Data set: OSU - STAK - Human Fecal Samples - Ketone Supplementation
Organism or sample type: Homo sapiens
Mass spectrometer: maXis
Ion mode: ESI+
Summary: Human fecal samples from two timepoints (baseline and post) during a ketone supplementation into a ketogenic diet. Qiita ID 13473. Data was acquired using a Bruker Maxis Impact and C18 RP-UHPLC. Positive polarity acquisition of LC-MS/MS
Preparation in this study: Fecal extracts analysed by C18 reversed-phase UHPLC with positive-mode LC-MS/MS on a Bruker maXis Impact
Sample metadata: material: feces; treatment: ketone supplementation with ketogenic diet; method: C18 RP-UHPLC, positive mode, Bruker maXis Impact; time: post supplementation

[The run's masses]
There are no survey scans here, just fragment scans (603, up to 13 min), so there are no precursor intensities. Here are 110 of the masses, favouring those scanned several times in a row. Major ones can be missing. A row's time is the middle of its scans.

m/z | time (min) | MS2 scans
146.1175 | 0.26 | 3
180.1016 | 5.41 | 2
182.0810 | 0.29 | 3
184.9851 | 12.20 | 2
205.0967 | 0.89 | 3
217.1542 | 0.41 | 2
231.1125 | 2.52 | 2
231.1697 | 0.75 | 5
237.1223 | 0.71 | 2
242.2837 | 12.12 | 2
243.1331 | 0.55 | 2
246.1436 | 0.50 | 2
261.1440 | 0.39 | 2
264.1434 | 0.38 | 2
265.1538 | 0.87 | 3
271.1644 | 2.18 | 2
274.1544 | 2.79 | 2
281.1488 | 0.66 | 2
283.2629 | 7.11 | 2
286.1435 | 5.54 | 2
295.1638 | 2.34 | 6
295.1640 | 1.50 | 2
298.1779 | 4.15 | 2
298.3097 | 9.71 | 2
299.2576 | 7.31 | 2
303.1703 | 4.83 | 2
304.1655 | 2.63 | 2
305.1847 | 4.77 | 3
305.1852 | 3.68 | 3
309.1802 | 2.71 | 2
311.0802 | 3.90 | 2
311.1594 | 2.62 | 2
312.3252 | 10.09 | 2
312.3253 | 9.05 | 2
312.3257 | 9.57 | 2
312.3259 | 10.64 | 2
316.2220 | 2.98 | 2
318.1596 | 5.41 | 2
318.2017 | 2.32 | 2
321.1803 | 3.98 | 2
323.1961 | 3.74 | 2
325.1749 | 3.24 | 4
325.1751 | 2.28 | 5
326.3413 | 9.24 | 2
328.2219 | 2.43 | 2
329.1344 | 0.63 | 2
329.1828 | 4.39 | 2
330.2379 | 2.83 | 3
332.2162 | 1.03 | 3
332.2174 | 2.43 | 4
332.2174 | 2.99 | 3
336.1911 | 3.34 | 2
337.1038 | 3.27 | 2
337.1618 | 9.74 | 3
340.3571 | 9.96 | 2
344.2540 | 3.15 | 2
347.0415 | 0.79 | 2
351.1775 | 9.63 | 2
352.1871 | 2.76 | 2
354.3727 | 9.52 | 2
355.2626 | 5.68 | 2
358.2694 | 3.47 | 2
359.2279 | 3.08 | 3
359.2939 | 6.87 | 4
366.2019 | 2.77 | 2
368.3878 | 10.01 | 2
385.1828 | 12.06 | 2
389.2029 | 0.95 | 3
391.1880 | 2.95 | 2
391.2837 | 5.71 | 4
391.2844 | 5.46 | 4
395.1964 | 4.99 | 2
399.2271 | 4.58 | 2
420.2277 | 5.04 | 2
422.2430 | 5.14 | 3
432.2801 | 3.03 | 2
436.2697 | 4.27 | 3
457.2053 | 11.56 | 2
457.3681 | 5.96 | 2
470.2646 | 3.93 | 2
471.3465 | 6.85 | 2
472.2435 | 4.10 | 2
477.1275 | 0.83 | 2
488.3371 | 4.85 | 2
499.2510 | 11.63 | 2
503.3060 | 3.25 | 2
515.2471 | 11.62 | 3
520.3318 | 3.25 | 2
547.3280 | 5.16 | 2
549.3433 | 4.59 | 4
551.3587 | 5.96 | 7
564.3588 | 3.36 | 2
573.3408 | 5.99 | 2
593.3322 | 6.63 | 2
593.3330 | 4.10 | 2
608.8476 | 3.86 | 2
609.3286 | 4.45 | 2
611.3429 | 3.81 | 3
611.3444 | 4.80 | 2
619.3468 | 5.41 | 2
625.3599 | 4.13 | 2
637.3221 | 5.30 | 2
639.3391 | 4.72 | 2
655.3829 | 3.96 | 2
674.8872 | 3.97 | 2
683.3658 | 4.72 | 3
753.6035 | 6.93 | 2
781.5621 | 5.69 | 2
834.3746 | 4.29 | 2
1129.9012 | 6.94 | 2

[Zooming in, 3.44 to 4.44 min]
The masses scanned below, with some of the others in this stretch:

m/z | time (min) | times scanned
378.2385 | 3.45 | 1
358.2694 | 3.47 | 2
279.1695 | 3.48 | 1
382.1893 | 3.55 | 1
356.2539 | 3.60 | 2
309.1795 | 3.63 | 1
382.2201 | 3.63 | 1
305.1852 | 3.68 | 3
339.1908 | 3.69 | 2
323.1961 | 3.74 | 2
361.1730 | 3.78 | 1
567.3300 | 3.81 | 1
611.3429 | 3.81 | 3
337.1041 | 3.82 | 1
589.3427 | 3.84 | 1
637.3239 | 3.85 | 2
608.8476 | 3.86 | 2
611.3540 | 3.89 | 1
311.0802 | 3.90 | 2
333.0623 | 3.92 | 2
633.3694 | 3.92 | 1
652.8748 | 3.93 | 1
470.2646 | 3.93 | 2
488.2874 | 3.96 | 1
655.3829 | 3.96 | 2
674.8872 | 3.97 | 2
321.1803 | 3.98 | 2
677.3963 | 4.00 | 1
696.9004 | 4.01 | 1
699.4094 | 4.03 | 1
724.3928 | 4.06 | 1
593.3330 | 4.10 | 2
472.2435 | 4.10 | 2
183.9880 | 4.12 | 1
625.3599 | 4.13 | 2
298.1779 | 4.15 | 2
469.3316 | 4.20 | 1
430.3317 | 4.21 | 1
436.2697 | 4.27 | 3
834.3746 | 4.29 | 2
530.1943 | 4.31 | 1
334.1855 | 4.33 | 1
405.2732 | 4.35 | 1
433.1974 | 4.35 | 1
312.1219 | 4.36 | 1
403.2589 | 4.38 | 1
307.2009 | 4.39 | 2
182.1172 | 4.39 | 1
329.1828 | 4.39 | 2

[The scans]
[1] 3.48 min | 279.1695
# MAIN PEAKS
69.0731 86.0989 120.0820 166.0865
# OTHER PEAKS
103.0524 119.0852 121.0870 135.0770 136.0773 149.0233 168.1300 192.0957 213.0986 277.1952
Best ion formula, uncertain: C15H23N2O3+. Possibly formed in the source. Much of the strong signal is not assigned to this ion.

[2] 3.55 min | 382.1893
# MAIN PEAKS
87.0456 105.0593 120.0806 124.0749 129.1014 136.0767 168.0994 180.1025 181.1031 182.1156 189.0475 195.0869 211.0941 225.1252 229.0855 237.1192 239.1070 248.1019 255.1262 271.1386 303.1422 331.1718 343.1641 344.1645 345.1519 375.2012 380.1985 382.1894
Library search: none. No formula scored well. Small ions: 120.0806 C8H10N+.

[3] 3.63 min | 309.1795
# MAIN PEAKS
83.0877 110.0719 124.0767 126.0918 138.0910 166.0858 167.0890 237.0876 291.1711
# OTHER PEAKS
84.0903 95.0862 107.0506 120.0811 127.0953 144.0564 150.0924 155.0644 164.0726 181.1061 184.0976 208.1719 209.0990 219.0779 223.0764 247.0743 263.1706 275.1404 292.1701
Best ion formula, uncertain: C16H25N2O4+. This scan alone may not settle the call.
Peak assignments: 95.0862: C7H11+ | 120.0811: C8H10N+ loss of C8H15NO4 | 124.0767: C7H10NO+ loss of C9H15NO3 | 126.0918: C7H12NO+ loss of C9H13NO3 | 138.0910: C8H12NO+ loss of C8H13NO3 | 166.0858: C9H12NO2+ loss of C7H13NO2 | 184.0976: C9H14NO3+ loss of C7H11NO | 237.0876: C11H13N2O4+ loss of C5H12 | 275.1404: C15H19N2O3+ | 291.1711: C16H23N2O3+ loss of H2O

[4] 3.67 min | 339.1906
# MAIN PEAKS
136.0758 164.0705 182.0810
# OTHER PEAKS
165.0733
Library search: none. Ranked ion formulas (unconfirmed): C17H27N2O5+, score 0.67. Under C17H27N2O5+: assigned ions: 182.0810 C9H12NO3+, 164.0705 C9H10NO2+, 136.0758 C8H10NO+.

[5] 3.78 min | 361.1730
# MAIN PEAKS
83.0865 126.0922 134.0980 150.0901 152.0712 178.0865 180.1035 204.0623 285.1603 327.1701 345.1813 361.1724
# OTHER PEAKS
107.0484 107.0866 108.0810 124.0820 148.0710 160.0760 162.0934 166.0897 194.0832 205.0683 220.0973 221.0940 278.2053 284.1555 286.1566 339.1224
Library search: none. No formula scored well. Small ions: 152.0712 C8H10NO2+, 126.0922 C7H12NO+, 108.0810 C7H10N+.

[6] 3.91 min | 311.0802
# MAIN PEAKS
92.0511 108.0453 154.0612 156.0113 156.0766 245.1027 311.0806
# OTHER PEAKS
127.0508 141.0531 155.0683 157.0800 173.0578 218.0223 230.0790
[M+H]+ of C12H14N4O4S, probably Sulfadimethoxine, COc1cc(NS(=O)(=O)c2ccc(N)cc2)nc(OC)n1. Class: Benzene and substituted derivatives.
Chance of each structure for C12H14N4O4S [M+H]+: Sulfadimethoxine, COc1cc(NS(=O)(=O)c2ccc(N)cc2)nc(OC)n1, p=0.79 | sulphamoprine, COc1cc(OC)nc(NS(=O)(=O)c2ccc(N)cc2)n1, p=0.09 | Sulfadoxine, COc1ncnc(NS(=O)(=O)c2ccc(N)cc2)c1OC, p=0.05 | none of these, p=0.07
Peak assignments: 108.0453: C6H6NO+ | 127.0508: C5H7N2O2+ loss of C7H8N2O2S | 154.0612: C6H8N3O2+ (piece *Nc1cc(OC)nc(OC)n1) | 156.0113: C6H6NO2S+ (piece *S(=O)(=O)c1ccc(N)cc1) | 156.0766: C6H10N3O2+ (piece *Nc1cc(OC)nc(OC)n1) | 218.0223: C6H8N3O4S+ (piece *S(=O)(=O)Nc1cc(OC)nc(OC)n1) | 245.1027: C12H13N4O2+ loss of H2O2S | 311.0806: precursor

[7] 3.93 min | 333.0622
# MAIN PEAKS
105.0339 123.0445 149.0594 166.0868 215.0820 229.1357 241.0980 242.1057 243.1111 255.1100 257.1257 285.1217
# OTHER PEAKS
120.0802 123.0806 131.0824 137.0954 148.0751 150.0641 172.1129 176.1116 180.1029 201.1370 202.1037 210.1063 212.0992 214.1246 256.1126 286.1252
Elutes with scan 6, and together they fit one molecule, C12H14N4O4S, as [M+H]+ there and [M+Na]+ here. The ion is then C12H14N4NaO4S+.

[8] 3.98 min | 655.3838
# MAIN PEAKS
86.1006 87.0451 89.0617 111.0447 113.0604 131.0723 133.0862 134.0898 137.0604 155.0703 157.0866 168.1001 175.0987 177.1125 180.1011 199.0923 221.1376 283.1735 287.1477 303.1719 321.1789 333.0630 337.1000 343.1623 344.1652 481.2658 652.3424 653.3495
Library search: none. No formula scored well. Small ions: 157.0866 C8H13O3+, 155.0703 C8H11O3+, 137.0604 C8H9O2+, 133.0862 C6H13O3+, 113.0604 C6H9O2+, 111.0447 C6H7O2+.

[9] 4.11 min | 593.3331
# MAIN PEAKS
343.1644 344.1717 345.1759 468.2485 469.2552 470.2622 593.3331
C33H45N4O6+; most likely C33H44N4O6 as [M+H]+. No structure assigned.
Chance of each structure for C33H44N4O6 [M+H]+: CCC1=C(C)C(=O)NC1CC1=NC(=Cc2[nH]c(CC3NC(=O)C(CC)C3C)c(C)c2CCC(=O)O)C(CCC(=O)O)=C1C (in silico), p=0.12 | CCC=C(C)C(Cc1[nH]c(C=C2N=C(CC3NC(=O)C(C)=C3CC)C(C)=C2CCC(=O)O)c(CCC(=O)O)c1C)NC=O, p=0.04 | none of these, p=0.84
Peak assignments: 343.1644: C19H23N2O4+ | 344.1717: C19H24N2O4+• | 468.2485: C26H34N3O5+ loss of C7H11NO | 469.2552: C26H35N3O5+• | 593.3331: precursor

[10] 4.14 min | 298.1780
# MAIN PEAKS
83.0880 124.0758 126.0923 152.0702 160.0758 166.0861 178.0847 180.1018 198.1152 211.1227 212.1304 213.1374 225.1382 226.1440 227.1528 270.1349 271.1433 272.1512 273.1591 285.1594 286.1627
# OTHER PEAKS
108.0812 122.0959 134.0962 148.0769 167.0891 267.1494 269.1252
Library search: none. No formula scored well. Small ions: 134.0962 C9H12N+, 126.0923 C7H12NO+, 124.0758 C7H10NO+, 122.0959 C8H12N+, 108.0812 C7H10N+.

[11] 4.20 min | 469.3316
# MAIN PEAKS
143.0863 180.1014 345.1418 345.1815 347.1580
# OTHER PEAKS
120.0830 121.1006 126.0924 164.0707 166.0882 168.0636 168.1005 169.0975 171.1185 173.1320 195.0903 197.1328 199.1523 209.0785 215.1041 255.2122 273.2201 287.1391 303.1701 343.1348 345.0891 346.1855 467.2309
Best ion formula, uncertain: C30H45O4+. Much of the strong signal is not assigned to this ion.

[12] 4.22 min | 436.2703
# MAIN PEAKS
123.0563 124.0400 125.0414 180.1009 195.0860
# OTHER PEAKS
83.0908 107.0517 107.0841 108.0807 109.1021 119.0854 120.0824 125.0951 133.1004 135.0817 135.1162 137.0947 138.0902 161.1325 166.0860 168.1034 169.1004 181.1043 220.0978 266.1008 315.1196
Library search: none. No formula scored well. Small ions: 161.1325 C12H17+, 135.1162 C10H15+, 133.1004 C10H13+, 124.0400 C6H6NO2+, 119.0854 C9H11+, 108.0807 C7H10N+.

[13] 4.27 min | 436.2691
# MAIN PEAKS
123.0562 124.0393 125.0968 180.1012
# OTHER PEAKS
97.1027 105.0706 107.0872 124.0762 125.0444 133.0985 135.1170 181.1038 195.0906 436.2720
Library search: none. No formula scored well. Small ions: 135.1170 C10H15+, 125.0968 C8H13O+.

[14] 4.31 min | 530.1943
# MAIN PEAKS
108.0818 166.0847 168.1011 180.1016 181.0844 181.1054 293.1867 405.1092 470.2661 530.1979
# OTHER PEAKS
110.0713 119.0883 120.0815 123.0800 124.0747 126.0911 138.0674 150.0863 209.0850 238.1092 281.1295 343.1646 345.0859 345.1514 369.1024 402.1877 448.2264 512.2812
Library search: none. No formula scored well. Small ions: 120.0815 C8H10N+.

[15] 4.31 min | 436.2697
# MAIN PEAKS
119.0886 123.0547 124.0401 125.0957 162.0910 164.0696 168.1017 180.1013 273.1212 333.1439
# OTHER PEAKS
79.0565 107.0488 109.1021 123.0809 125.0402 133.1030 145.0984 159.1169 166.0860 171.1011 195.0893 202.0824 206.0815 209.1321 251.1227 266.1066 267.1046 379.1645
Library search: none. No formula scored well. Small ions: 159.1169 C12H15+, 124.0401 C6H6NO2+, 123.0809 C8H11O+, 109.1021 C8H13+.

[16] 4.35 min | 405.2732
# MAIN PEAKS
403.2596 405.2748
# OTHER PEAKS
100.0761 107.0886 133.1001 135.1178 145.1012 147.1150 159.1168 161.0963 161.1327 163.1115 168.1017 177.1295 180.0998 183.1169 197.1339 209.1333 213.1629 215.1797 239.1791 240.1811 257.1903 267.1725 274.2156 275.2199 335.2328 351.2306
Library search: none. Ranked ion formulas (unconfirmed): C23H37N2O4+, score 0.15. Small ions: 161.1327 C12H17+, 159.1168 C12H15+, 145.1012 C11H13+, 100.0761 C5H10NO+.

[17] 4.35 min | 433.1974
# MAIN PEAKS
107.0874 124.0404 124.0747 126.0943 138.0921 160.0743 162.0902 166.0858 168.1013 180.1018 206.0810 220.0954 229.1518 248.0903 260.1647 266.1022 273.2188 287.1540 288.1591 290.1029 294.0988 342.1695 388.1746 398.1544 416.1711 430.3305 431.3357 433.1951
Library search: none. No formula scored well. Neutral losses: NH3 to 416.1711. Small ions: 138.0921 C8H12NO+.

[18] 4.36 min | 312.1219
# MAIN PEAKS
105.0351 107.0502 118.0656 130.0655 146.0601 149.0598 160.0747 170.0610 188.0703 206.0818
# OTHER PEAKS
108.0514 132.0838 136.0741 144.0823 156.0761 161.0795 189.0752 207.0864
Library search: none. No formula scored well. Small ions: 156.0761 C6H10N3O2+, 130.0655 C9H8N+, 118.0656 C8H8N+.

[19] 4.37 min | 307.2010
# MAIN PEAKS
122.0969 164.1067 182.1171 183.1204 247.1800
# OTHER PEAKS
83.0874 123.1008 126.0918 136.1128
Best ion formula, uncertain: C17H27N2O3+.
Peak assignments: 122.0969: C8H12N+ loss of C9H15NO3 | 126.0918: C7H12NO+ loss of C10H15NO2 | 136.1128: C9H14N+ loss of C8H13NO3 | 164.1067: C10H14NO+ loss of C7H13NO2 | 182.1171: C10H16NO2+ loss of C7H11NO | 247.1800: C15H23N2O+ loss of C2H4O2

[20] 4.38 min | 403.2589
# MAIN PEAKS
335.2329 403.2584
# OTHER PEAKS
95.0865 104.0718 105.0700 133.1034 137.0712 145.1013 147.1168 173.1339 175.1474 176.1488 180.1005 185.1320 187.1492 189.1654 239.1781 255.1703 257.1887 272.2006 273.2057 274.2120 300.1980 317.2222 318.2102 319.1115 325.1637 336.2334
[M+H]+ of C23H34N2O4, probably Mandelicacidbenzylester, CC(C)(NC(=O)C1CCC2C3CCC4NC(=O)C=CC4(C)C3CCC12C)C(=O)O.
Chance of each structure for C23H34N2O4 [M+H]+: Mandelicacidbenzylester, CC(C)(NC(=O)C1CCC2C3CCC4NC(=O)C=CC4(C)C3CCC12C)C(=O)O, p=0.73 | none of these, p=0.27
Peak assignments: 95.0865: C7H11+ | 105.0700: C8H9+ | 137.0712: C7H9N2O+ | 145.1013: C11H13+ | 147.1168: C11H15+ | 175.1474: C13H19+ | 185.1320: C14H17+ | 255.1703: C13H23N2O3+ loss of C10H12O | 257.1887: C18H25O+ loss of C5H10N2O3 | 272.2006: C18H26NO+ (piece *C1CCC2C3CCC4NC(=O)C=CC4(C)C3CCC12C) | 317.2222: C19H29N2O2+ (piece *NC(=O)C1CCC2C3CCC4NC(=O)C=CC4(C)C3CCC12C) | 318.2102: C22H26N2+• | 335.2329: C19H31N2O3+ loss of C4H4O | 403.2584: precursor

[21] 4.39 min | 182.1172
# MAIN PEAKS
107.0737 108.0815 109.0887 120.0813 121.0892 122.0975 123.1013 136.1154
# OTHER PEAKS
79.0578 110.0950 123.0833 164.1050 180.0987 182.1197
Best ion formula, uncertain: C10H16NO2+. The call may need more than this one scan.

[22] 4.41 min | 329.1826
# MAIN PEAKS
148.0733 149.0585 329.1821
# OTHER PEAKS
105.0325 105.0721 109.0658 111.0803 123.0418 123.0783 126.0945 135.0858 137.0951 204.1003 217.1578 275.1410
Best ion formula, uncertain: C17H26N2NaO3+. This scan alone may not settle the call.

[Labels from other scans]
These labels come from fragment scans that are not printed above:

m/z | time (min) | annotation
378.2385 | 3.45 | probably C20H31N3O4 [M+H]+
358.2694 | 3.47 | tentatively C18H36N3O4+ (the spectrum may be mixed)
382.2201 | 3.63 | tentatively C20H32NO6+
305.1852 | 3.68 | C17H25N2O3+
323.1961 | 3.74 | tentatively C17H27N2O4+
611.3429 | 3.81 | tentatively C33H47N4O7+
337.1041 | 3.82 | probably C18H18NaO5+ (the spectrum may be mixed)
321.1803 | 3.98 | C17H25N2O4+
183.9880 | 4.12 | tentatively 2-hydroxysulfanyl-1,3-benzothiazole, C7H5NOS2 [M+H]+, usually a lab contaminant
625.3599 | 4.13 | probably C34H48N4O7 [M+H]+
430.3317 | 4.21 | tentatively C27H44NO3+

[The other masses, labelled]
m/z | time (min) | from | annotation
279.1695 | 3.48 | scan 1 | tentatively C15H23N2O3+ (the spectrum may be mixed)
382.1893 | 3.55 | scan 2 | unknown
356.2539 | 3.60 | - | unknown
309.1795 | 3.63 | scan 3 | tentatively C16H25N2O4+
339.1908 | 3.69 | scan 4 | unknown
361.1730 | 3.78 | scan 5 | unknown
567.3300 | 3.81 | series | likely a PEG-type polymer or detergent, in a series 44.026 Da apart in neutral mass
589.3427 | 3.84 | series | likely a PEG-type polymer or detergent, in a series 44.026 Da apart in neutral mass
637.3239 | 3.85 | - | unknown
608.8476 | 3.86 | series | likely a PEG-type polymer or detergent, in a series 44.026 Da apart in neutral mass
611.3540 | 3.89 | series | likely a PEG-type polymer or detergent, in a series 44.026 Da apart in neutral mass
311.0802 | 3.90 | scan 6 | likely Sulfadimethoxine, C12H14N4O4S [M+H]+, often an added standard
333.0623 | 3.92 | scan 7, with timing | probably [M+Na]+ of the molecule that gives 311.0802 (likely Sulfadimethoxine), often an added standard
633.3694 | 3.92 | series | likely a PEG-type polymer or detergent, in a series 44.026 Da apart in neutral mass
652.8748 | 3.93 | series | likely a PEG-type polymer or detergent, in a series 44.026 Da apart in neutral mass
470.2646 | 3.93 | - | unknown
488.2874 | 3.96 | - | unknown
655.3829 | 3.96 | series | likely a PEG-type polymer or detergent, in a series 44.026 Da apart in neutral mass
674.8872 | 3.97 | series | likely a PEG-type polymer or detergent, in a series 44.026 Da apart in neutral mass
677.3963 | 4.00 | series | likely a PEG-type polymer or detergent, in a series 44.026 Da apart in neutral mass
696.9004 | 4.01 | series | likely a PEG-type polymer or detergent, in a series 44.026 Da apart in neutral mass
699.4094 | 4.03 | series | likely a PEG-type polymer or detergent, in a series 44.026 Da apart in neutral mass
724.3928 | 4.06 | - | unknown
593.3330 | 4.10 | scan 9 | probably C33H44N4O6 [M+H]+
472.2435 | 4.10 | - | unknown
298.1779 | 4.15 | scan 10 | unknown
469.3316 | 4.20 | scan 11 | tentatively C30H45O4+ (the spectrum may be mixed)
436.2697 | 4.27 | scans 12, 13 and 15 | unknown
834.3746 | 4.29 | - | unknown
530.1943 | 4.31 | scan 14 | unknown
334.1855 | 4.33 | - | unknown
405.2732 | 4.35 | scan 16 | unknown
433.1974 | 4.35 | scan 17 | unknown
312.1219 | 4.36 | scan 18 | unknown
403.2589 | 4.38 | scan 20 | likely Mandelicacidbenzylester, C23H34N2O4 [M+H]+
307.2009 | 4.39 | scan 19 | tentatively C17H27N2O3+
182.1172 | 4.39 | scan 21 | tentatively C10H16NO2+
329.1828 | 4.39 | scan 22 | tentatively C17H26N2NaO3+

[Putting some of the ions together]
- At 3.90 min, 2 masses probably come from one molecule, likely Sulfadimethoxine (C12H14N4O4S), often an added standard: 311.0802 [M+H]+ and 333.0623 [M+Na]+.